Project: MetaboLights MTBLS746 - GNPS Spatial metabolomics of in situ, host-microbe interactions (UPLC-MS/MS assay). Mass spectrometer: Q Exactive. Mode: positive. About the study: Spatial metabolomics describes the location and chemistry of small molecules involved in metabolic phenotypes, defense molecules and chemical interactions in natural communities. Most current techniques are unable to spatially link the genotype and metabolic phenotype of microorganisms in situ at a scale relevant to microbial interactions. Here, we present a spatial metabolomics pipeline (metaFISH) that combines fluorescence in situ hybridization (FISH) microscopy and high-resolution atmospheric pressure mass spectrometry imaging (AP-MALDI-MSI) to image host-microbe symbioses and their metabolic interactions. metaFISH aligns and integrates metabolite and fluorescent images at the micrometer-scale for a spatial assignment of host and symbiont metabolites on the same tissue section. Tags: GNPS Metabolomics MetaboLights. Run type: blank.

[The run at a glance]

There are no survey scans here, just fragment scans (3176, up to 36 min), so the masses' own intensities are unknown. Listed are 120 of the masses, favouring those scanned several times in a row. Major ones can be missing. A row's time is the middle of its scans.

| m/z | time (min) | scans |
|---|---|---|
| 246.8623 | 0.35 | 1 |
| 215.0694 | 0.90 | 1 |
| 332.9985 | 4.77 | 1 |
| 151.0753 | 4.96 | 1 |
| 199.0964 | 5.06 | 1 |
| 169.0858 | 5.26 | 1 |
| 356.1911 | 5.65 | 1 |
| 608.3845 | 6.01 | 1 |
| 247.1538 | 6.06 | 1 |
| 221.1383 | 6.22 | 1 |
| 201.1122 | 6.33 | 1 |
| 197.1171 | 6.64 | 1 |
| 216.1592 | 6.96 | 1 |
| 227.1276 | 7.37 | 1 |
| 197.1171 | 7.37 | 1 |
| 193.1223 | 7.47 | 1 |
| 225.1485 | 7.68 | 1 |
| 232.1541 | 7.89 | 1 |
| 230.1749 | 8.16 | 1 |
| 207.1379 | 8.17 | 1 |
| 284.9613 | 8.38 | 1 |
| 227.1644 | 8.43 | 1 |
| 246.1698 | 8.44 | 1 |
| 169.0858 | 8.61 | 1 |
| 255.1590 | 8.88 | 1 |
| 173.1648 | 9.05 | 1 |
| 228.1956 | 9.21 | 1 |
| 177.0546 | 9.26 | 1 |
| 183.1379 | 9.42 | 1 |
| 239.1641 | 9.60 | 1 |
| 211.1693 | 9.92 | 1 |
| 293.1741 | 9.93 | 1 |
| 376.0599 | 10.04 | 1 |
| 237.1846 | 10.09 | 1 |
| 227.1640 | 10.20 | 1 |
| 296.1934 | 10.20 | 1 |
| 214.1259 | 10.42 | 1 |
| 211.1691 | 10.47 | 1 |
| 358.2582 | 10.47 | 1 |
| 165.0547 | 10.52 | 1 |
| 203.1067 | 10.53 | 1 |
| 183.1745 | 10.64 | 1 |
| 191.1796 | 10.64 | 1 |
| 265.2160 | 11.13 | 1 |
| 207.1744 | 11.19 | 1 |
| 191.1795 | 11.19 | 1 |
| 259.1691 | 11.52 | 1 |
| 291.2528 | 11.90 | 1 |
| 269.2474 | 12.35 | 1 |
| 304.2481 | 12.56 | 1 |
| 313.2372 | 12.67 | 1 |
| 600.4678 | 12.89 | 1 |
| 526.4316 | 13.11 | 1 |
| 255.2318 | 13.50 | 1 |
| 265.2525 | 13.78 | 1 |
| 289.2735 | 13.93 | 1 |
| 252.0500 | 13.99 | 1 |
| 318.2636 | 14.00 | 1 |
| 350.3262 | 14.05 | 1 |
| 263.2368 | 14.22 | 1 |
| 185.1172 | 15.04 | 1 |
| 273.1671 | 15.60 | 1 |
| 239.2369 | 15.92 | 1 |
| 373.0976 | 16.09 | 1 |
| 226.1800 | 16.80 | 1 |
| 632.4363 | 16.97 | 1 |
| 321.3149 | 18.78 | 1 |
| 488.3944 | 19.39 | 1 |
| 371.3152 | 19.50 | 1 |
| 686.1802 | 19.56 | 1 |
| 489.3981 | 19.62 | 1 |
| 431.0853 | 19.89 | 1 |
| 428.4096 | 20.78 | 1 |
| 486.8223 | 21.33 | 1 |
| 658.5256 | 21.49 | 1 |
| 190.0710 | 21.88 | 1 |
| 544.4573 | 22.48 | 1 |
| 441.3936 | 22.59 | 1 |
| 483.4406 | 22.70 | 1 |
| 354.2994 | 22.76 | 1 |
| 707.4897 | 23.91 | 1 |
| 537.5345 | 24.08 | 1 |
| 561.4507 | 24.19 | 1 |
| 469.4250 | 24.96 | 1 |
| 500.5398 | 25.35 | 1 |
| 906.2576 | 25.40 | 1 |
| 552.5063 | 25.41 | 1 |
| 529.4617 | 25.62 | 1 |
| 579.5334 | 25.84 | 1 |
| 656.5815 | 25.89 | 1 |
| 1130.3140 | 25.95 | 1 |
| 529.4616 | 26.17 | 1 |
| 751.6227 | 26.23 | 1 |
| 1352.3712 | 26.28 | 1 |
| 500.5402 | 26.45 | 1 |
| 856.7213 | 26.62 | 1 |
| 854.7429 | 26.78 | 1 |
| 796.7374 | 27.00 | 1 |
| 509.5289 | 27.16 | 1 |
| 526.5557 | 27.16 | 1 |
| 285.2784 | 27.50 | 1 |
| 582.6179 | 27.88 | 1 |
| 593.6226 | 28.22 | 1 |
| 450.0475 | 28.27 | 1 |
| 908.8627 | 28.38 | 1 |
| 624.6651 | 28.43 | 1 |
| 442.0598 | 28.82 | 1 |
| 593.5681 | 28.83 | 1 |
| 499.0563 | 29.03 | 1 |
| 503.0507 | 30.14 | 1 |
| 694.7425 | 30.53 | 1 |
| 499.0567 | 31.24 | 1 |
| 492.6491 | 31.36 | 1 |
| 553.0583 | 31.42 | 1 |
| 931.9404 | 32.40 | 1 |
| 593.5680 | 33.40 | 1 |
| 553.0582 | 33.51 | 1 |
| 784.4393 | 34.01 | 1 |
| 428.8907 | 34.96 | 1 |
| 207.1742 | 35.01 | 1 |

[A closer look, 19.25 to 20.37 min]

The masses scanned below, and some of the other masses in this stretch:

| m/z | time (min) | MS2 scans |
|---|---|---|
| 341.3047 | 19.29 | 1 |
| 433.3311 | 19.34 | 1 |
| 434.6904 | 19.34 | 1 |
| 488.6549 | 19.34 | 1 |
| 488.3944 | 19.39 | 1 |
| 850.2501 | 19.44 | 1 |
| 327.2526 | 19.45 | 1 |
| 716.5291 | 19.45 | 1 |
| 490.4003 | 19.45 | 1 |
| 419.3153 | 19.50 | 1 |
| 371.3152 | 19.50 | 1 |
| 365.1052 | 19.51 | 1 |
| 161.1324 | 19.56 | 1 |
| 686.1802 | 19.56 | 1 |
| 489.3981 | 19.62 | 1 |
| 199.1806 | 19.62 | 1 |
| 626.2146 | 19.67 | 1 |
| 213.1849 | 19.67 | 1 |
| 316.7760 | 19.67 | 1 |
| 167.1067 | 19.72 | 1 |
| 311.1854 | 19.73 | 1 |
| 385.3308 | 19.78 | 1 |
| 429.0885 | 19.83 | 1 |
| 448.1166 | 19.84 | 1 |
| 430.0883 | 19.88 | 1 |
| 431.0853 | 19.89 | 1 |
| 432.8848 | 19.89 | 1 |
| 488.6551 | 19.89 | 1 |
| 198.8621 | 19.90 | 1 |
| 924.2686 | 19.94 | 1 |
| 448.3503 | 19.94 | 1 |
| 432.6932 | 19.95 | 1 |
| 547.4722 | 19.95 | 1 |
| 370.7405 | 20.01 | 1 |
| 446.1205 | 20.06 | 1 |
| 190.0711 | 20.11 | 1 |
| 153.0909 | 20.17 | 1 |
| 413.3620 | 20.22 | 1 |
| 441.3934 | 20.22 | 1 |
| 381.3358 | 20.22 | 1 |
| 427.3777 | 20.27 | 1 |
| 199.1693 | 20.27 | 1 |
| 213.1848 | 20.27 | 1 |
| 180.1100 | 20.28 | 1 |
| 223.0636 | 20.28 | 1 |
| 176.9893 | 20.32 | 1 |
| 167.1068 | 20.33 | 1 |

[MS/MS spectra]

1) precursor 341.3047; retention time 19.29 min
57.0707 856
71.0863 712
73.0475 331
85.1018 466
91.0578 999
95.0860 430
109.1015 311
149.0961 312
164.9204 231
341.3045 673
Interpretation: Composition C21H41O3+; not identified further. Estimated probability 1.00. Class: Glycerolipids.
Annotated peaks: 57.0707: C4H9+ | 71.0863: C5H11+ | 85.1018: C6H13+ | 95.0860: C7H11+ | 109.1015: C8H13+ | 149.0961: C10H13O+ | 341.3045: C21H41O3+ (precursor)

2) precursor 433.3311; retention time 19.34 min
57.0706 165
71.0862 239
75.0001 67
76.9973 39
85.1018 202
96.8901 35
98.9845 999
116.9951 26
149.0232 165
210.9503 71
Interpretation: Low-mass fragments fit 85.1018 C6H13+, 71.0862 C5H11+, 57.0706 C4H9+.

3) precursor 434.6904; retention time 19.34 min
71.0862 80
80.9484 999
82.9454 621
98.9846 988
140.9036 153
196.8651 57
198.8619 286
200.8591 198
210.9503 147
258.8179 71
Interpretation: Reads as inorganic or metal-containing ion. Estimated probability 0.80.

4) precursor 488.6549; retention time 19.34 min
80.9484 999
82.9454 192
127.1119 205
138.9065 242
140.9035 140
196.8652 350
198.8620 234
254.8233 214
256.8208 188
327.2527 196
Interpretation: Reads as inorganic or metal-containing ion. Estimated probability 0.80.

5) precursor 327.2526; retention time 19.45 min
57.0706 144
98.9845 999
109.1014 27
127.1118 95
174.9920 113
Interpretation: Composition C19H35O4+; not identified further. May be an in-source fragment. Much of the strong signal is not assigned to this ion.

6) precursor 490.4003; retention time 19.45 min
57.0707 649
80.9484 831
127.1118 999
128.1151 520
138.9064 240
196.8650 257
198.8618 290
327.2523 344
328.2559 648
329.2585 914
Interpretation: Best ion formula, uncertain: C27H54NO6+. What was isolated is the M+2 isotope of that ion.

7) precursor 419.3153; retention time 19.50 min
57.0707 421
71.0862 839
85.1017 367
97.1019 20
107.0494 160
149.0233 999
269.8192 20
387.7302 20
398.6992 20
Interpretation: Precursor ion composition C26H43O4+; no structure assigned.
Annotated peaks: 57.0707: C4H9+ | 71.0862: C5H11+ | 85.1017: C6H13+ | 107.0494: C7H7O+ | 149.0233: C8H5O3+

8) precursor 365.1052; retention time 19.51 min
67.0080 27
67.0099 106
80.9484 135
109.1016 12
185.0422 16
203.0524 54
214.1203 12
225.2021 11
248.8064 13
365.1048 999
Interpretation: Losses from the precursor: C6H10O5 to 203.0524, C6H12O6 to 185.0422. Low-mass fragments fit 109.1016 C8H13+.

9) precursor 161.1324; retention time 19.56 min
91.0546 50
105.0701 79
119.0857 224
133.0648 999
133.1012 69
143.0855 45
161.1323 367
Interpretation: Composition C12H17+; not identified further.

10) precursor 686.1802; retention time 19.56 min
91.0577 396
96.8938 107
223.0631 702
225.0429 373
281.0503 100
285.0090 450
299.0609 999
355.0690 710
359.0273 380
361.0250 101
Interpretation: Reads as siloxane background ion. Estimated probability 0.95.

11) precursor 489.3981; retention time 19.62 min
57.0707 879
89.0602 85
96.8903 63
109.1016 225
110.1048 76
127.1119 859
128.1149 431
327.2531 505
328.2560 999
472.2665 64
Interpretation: Composition C27H54NO6+; not identified further. Estimated probability 0.98. Class: Glycerolipids. What was isolated is the M+1 isotope of that ion.

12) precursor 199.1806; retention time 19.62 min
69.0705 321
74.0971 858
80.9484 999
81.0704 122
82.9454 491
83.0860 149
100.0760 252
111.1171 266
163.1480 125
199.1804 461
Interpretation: Best ion formula, uncertain: C11H23N2O+. The call may need more than this one scan. Estimated probability 0.74.
Annotated peaks: 69.0705: C5H9+ | 74.0971: C4H12N+ | 81.0704: C6H9+ | 83.0860: C6H11+ | 100.0760: C5H10NO+ | 111.1171: C8H15+ | 199.1804: C11H23N2O+ (precursor)

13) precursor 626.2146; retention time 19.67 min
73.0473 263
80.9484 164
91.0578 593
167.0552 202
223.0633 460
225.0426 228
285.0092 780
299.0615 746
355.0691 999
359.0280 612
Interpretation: Reads as siloxane background ion. Estimated probability 0.95.

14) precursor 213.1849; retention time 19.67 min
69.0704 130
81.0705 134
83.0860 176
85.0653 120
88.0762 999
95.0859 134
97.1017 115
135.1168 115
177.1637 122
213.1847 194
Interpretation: Likely formula C13H24O2 ([M+H]+, ion C13H25O2+). Estimated probability 0.88.
Annotated peaks: 69.0704: C5H9+ | 81.0705: C6H9+ | 83.0860: C6H11+ | 85.0653: C5H9O+ | 95.0859: C7H11+ | 97.1017: C7H13+ | 135.1168: C10H15+ | 177.1637: C13H21+ | 213.1847: C13H25O2+ (precursor)

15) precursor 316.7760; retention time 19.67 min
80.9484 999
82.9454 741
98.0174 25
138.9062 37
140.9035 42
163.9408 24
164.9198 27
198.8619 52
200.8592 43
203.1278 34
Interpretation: Reads as inorganic or metal-containing ion. Estimated probability 0.80.

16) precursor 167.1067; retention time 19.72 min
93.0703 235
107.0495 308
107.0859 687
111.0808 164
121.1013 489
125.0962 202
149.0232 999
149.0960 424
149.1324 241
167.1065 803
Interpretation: Likely formula C10H14O2 ([M+H]+, ion C10H15O2+). Estimated probability 0.78.
Annotated peaks: 93.0703: C7H9+ | 107.0495: C7H7O+ | 107.0859: C8H11+ | 111.0808: C7H11O+ | 121.1013: C9H13+ | 125.0962: C8H13O+ | 149.0960: C10H13O+ | 167.1065: C10H15O2+ (precursor)

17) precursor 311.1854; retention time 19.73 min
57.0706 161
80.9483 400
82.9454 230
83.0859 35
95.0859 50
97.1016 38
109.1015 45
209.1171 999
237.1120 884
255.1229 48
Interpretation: Best ion formula, uncertain: C17H27O5+. The call may need more than this one scan. Estimated probability 0.72.
Annotated peaks: 57.0706: C4H9+ | 95.0859: C7H11+ | 109.1015: C8H13+ | 209.1171: C12H17O3+ | 237.1120: C13H17O4+ | 255.1229: C13H19O5+

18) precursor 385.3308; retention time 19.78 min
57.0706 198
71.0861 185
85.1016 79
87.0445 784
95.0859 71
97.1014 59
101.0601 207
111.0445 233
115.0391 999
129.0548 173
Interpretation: Likely formula C23H44O4 ([M+H]+, ion C23H45O4+). Estimated probability 0.99. Class: Fatty Acyls.
Annotated peaks: 57.0706: C4H9+ | 71.0861: C5H11+ | 85.1016: C6H13+ | 87.0445: C4H7O2+ | 95.0859: C7H11+ | 97.1014: C7H13+ | 101.0601: C5H9O2+ | 111.0445: C6H7O2+ | 115.0391: C5H7O3+ | 129.0548: C6H9O3+

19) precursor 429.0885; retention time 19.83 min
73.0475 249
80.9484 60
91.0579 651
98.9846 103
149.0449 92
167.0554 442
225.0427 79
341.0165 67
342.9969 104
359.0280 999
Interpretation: Reads as siloxane background ion. Estimated probability 0.95.

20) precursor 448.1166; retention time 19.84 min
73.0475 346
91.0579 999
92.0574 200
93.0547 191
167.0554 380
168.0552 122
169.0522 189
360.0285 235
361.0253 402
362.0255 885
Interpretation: Reads as metal adduct ion. Estimated probability 0.54.

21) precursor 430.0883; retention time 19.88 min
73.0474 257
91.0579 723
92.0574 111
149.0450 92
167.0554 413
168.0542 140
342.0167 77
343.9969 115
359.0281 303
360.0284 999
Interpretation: Candidate ion formulas, none certain: C20H20N3O4S2+, score 0.20. Low-mass fragments fit 149.0450 C5H9O5+.

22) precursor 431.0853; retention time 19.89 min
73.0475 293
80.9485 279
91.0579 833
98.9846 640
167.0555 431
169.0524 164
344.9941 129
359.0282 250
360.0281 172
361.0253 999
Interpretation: Not annotated.

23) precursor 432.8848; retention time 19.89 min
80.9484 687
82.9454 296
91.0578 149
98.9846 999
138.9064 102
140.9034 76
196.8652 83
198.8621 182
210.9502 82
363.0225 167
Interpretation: Reads as inorganic or metal-containing ion. Estimated probability 0.80.

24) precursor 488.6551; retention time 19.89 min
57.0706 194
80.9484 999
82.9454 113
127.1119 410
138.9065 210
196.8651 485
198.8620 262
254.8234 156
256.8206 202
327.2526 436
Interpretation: Reads as inorganic or metal-containing ion. Estimated probability 0.80.

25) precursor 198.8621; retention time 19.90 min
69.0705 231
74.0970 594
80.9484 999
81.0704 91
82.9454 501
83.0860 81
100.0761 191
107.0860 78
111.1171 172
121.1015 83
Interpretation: No confident match or formula.

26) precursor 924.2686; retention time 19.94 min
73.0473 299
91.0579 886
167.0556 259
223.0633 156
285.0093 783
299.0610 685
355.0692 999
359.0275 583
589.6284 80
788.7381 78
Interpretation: Reads as siloxane background ion. Estimated probability 0.95.

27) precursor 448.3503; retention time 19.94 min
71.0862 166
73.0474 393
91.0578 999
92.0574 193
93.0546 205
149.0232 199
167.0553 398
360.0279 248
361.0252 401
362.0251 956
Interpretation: Low-mass fragments fit 93.0546 C3H9O3+, 71.0862 C5H11+.

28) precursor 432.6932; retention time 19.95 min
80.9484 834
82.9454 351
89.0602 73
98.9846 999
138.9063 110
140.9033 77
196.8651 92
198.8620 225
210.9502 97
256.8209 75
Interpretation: Reads as inorganic or metal-containing ion. Estimated probability 0.80.

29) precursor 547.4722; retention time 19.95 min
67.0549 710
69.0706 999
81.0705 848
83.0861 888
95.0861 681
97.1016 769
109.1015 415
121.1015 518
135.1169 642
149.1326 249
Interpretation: Composition C35H63O4+; not identified further. Estimated probability 0.99. Class: Glycerolipids.
Annotated peaks: 67.0549: C5H7+ | 69.0706: C5H9+ | 81.0705: C6H9+ | 83.0861: C6H11+ | 95.0861: C7H11+ | 97.1016: C7H13+ | 109.1015: C8H13+ | 121.1015: C9H13+ | 135.1169: C10H15+ | 149.1326: C11H17+

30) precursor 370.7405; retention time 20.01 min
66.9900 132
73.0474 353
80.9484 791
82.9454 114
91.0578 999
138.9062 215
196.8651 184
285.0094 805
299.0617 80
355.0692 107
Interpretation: Reads as salt cluster ion (Cl6Na7+). Estimated probability 0.61.

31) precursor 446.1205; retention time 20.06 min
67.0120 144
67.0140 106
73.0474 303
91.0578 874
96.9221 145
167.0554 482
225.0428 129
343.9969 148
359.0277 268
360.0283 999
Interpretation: Reads as siloxane background ion. Estimated probability 0.95.

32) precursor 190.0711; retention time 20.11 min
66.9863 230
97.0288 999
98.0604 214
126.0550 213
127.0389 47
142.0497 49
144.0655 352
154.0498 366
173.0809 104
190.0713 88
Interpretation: Composition C7H12NO5+; not identified further. Estimated probability 1.00.
Ranked candidates for C7H13NO6 [M+H-H2O]+: O=CNC1C(O)C(O)OC(CO)C1O: 0.08 | N-[2,4,5-trihydroxy-6-(hydroxymethyl)oxan-3-yl]formamide, O=CNC1C(O)OC(CO)C(O)C1O: 0.04 | something else: 0.88
Annotated peaks: 97.0288: C5H5O2+ | 98.0604: C5H8NO+ | 126.0550: C6H8NO2+ | 127.0389: C6H7O3+ | 142.0497: C6H8NO3+ | 144.0655: C6H10NO3+ | 154.0498: C7H8NO3+ | 190.0713: C7H12NO5+ (precursor)

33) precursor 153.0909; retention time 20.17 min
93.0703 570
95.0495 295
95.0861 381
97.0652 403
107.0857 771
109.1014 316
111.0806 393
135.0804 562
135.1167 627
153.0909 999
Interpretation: Likely formula C9H12O2 ([M+H]+, ion C9H13O2+). Estimated probability 0.76.
Annotated peaks: 93.0703: C7H9+ | 95.0495: C6H7O+ | 95.0861: C7H11+ | 97.0652: C6H9O+ | 107.0857: C8H11+ | 109.1014: C8H13+ | 111.0806: C7H11O+ | 135.0804: C9H11O+ | 153.0909: C9H13O2+ (precursor)

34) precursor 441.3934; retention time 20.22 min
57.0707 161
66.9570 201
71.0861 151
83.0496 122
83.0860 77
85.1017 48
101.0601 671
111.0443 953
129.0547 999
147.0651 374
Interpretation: Candidate ion formulas, none certain: C27H53O4+, score 0.89. If right, neutral C27H52O4, [M+H]+. Under C27H53O4+: assigned product ions: 147.0651 C6H11O4+, 129.0547 C6H9O3+, 111.0443 C6H7O2+, 101.0601 C5H9O2+, 85.1017 C6H13+, 83.0860 C6H11+, 83.0496 C5H7O+, 71.0861 C5H11+, 57.0707 C4H9+.

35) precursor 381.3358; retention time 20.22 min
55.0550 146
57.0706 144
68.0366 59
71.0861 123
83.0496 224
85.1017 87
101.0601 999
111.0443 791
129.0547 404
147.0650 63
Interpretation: Best ion formula, uncertain: C24H45O3+. Estimated probability 0.60.
Annotated peaks: 55.0550: C4H7+ | 57.0706: C4H9+ | 71.0861: C5H11+ | 83.0496: C5H7O+ | 85.1017: C6H13+ | 101.0601: C5H9O2+ | 111.0443: C6H7O2+ | 129.0547: C6H9O3+

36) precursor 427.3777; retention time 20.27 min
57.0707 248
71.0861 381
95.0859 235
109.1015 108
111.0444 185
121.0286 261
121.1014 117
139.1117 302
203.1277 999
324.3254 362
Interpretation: Likely formula C26H50O4 ([M+H]+, ion C26H51O4+). Estimated probability 0.90. Class: Fatty Acyls.
Annotated peaks: 57.0707: C4H9+ | 71.0861: C5H11+ | 95.0859: C7H11+ | 109.1015: C8H13+ | 111.0444: C6H7O2+ | 121.1014: C9H13+ | 139.1117: C9H15O+ | 203.1277: C10H19O4+

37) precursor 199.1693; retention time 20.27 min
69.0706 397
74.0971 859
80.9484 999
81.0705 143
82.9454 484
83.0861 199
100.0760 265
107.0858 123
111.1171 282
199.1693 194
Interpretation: Likely formula C12H22O2 ([M+H]+, ion C12H23O2+). Much of the strong signal is not assigned to this ion.

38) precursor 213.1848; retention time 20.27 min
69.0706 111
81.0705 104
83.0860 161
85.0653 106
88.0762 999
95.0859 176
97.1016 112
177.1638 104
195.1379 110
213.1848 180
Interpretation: Composition C13H25O2+; not identified further.

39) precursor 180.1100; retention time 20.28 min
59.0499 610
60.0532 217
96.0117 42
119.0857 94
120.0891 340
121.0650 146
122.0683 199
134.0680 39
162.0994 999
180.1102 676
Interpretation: Losses from the precursor: H2O to 162.0994, C2H4O2 to 120.0891. Low-mass fragments fit 59.0499 C3H7O+.

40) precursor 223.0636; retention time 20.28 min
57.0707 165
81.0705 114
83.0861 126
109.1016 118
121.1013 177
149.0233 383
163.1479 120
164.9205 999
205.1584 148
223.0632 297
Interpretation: Low-mass fragments fit 83.0861 C6H11+, 81.0705 C6H9+, 57.0707 C4H9+.

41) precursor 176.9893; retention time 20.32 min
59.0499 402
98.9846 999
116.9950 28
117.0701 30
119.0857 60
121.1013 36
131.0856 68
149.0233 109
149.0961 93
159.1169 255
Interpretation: Unassigned.

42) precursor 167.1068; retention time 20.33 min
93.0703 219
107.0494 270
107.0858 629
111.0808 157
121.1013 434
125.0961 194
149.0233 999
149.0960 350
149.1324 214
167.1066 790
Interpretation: Likely formula C10H14O2 ([M+H]+, ion C10H15O2+). Estimated probability 0.78.
Annotated peaks: 93.0703: C7H9+ | 107.0494: C7H7O+ | 107.0858: C8H11+ | 111.0808: C7H11O+ | 121.1013: C9H13+ | 125.0961: C8H13O+ | 149.0960: C10H13O+ | 167.1066: C10H15O2+ (precursor)

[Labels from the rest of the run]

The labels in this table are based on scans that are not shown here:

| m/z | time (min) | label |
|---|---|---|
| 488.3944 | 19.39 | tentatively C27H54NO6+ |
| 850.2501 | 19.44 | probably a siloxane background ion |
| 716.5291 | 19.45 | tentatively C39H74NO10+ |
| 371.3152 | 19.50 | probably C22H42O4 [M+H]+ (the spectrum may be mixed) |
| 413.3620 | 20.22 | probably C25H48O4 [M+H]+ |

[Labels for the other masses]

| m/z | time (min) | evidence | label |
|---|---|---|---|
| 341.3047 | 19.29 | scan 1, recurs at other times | C21H41O3+ (perhaps background, or a peak's tail) |
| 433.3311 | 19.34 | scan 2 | unknown |
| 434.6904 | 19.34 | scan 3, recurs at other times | probably an inorganic or metal-containing ion (perhaps background, or a peak's tail) |
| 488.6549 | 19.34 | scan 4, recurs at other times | probably an inorganic or metal-containing ion (perhaps background, or a peak's tail) |
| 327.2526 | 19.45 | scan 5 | probably C19H35O4+ (the spectrum may be mixed) |
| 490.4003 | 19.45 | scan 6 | perhaps an isotope peak of C27H54NO6+ |
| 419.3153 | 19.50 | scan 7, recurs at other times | C26H43O4+ (perhaps background, or a peak's tail) |
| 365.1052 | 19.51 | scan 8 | unknown |
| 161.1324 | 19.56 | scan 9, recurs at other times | probably C12H17+ (perhaps background, or a peak's tail) |
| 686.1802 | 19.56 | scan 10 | probably a siloxane background ion |
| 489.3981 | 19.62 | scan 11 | perhaps an isotope peak of C27H54NO6+ |
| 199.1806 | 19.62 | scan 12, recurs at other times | tentatively C11H23N2O+ (perhaps background, or a peak's tail) |
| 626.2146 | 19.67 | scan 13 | probably a siloxane background ion |
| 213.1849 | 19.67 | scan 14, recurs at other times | probably C13H24O2 [M+H]+ (perhaps background, or a peak's tail) |
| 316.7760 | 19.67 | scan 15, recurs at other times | probably an inorganic or metal-containing ion (perhaps background, or a peak's tail) |
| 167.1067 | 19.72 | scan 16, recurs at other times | probably C10H14O2 [M+H]+ (perhaps background, or a peak's tail) |
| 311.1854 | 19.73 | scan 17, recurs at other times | tentatively C17H27O5+ (perhaps background, or a peak's tail) |
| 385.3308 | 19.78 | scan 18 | probably C23H44O4 [M+H]+ |
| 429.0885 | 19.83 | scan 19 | probably a siloxane background ion |
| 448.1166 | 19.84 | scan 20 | probably a metal adduct ion |
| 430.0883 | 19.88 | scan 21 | unknown |
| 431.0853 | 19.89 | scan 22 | unknown |
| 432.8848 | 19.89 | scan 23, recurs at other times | probably an inorganic or metal-containing ion (perhaps background, or a peak's tail) |
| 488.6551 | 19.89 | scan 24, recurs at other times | probably an inorganic or metal-containing ion (perhaps background, or a peak's tail) |
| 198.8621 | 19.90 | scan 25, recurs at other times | unknown (perhaps background, or a peak's tail) |
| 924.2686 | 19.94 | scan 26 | probably a siloxane background ion |
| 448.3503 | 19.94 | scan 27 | unknown |
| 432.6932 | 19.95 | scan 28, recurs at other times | probably an inorganic or metal-containing ion (perhaps background, or a peak's tail) |
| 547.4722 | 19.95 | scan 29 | C35H63O4+ |
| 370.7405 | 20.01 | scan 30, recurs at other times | probably a salt cluster ion (perhaps background, or a peak's tail) |
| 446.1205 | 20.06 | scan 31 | probably a siloxane background ion |
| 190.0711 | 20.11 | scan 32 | C7H12NO5+ |
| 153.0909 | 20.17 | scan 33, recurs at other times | probably C9H12O2 [M+H]+ (perhaps background, or a peak's tail) |
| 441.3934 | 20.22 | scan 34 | unknown |
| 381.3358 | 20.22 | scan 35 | tentatively C24H45O3+ |
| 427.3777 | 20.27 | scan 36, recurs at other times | probably C26H50O4 [M+H]+ (perhaps background, or a peak's tail) |
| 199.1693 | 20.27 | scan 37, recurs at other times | probably C12H22O2 [M+H]+ (the spectrum may be mixed) (perhaps background, or a peak's tail) |
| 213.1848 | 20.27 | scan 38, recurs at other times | probably C13H25O2+ (perhaps background, or a peak's tail) |
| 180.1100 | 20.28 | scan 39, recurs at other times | unknown (perhaps background, or a peak's tail) |
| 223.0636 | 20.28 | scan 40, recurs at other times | unknown (perhaps background, or a peak's tail) |
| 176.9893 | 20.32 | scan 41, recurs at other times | unknown (perhaps background, or a peak's tail) |
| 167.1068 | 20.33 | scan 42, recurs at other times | probably C10H14O2 [M+H]+ (perhaps background, or a peak's tail) |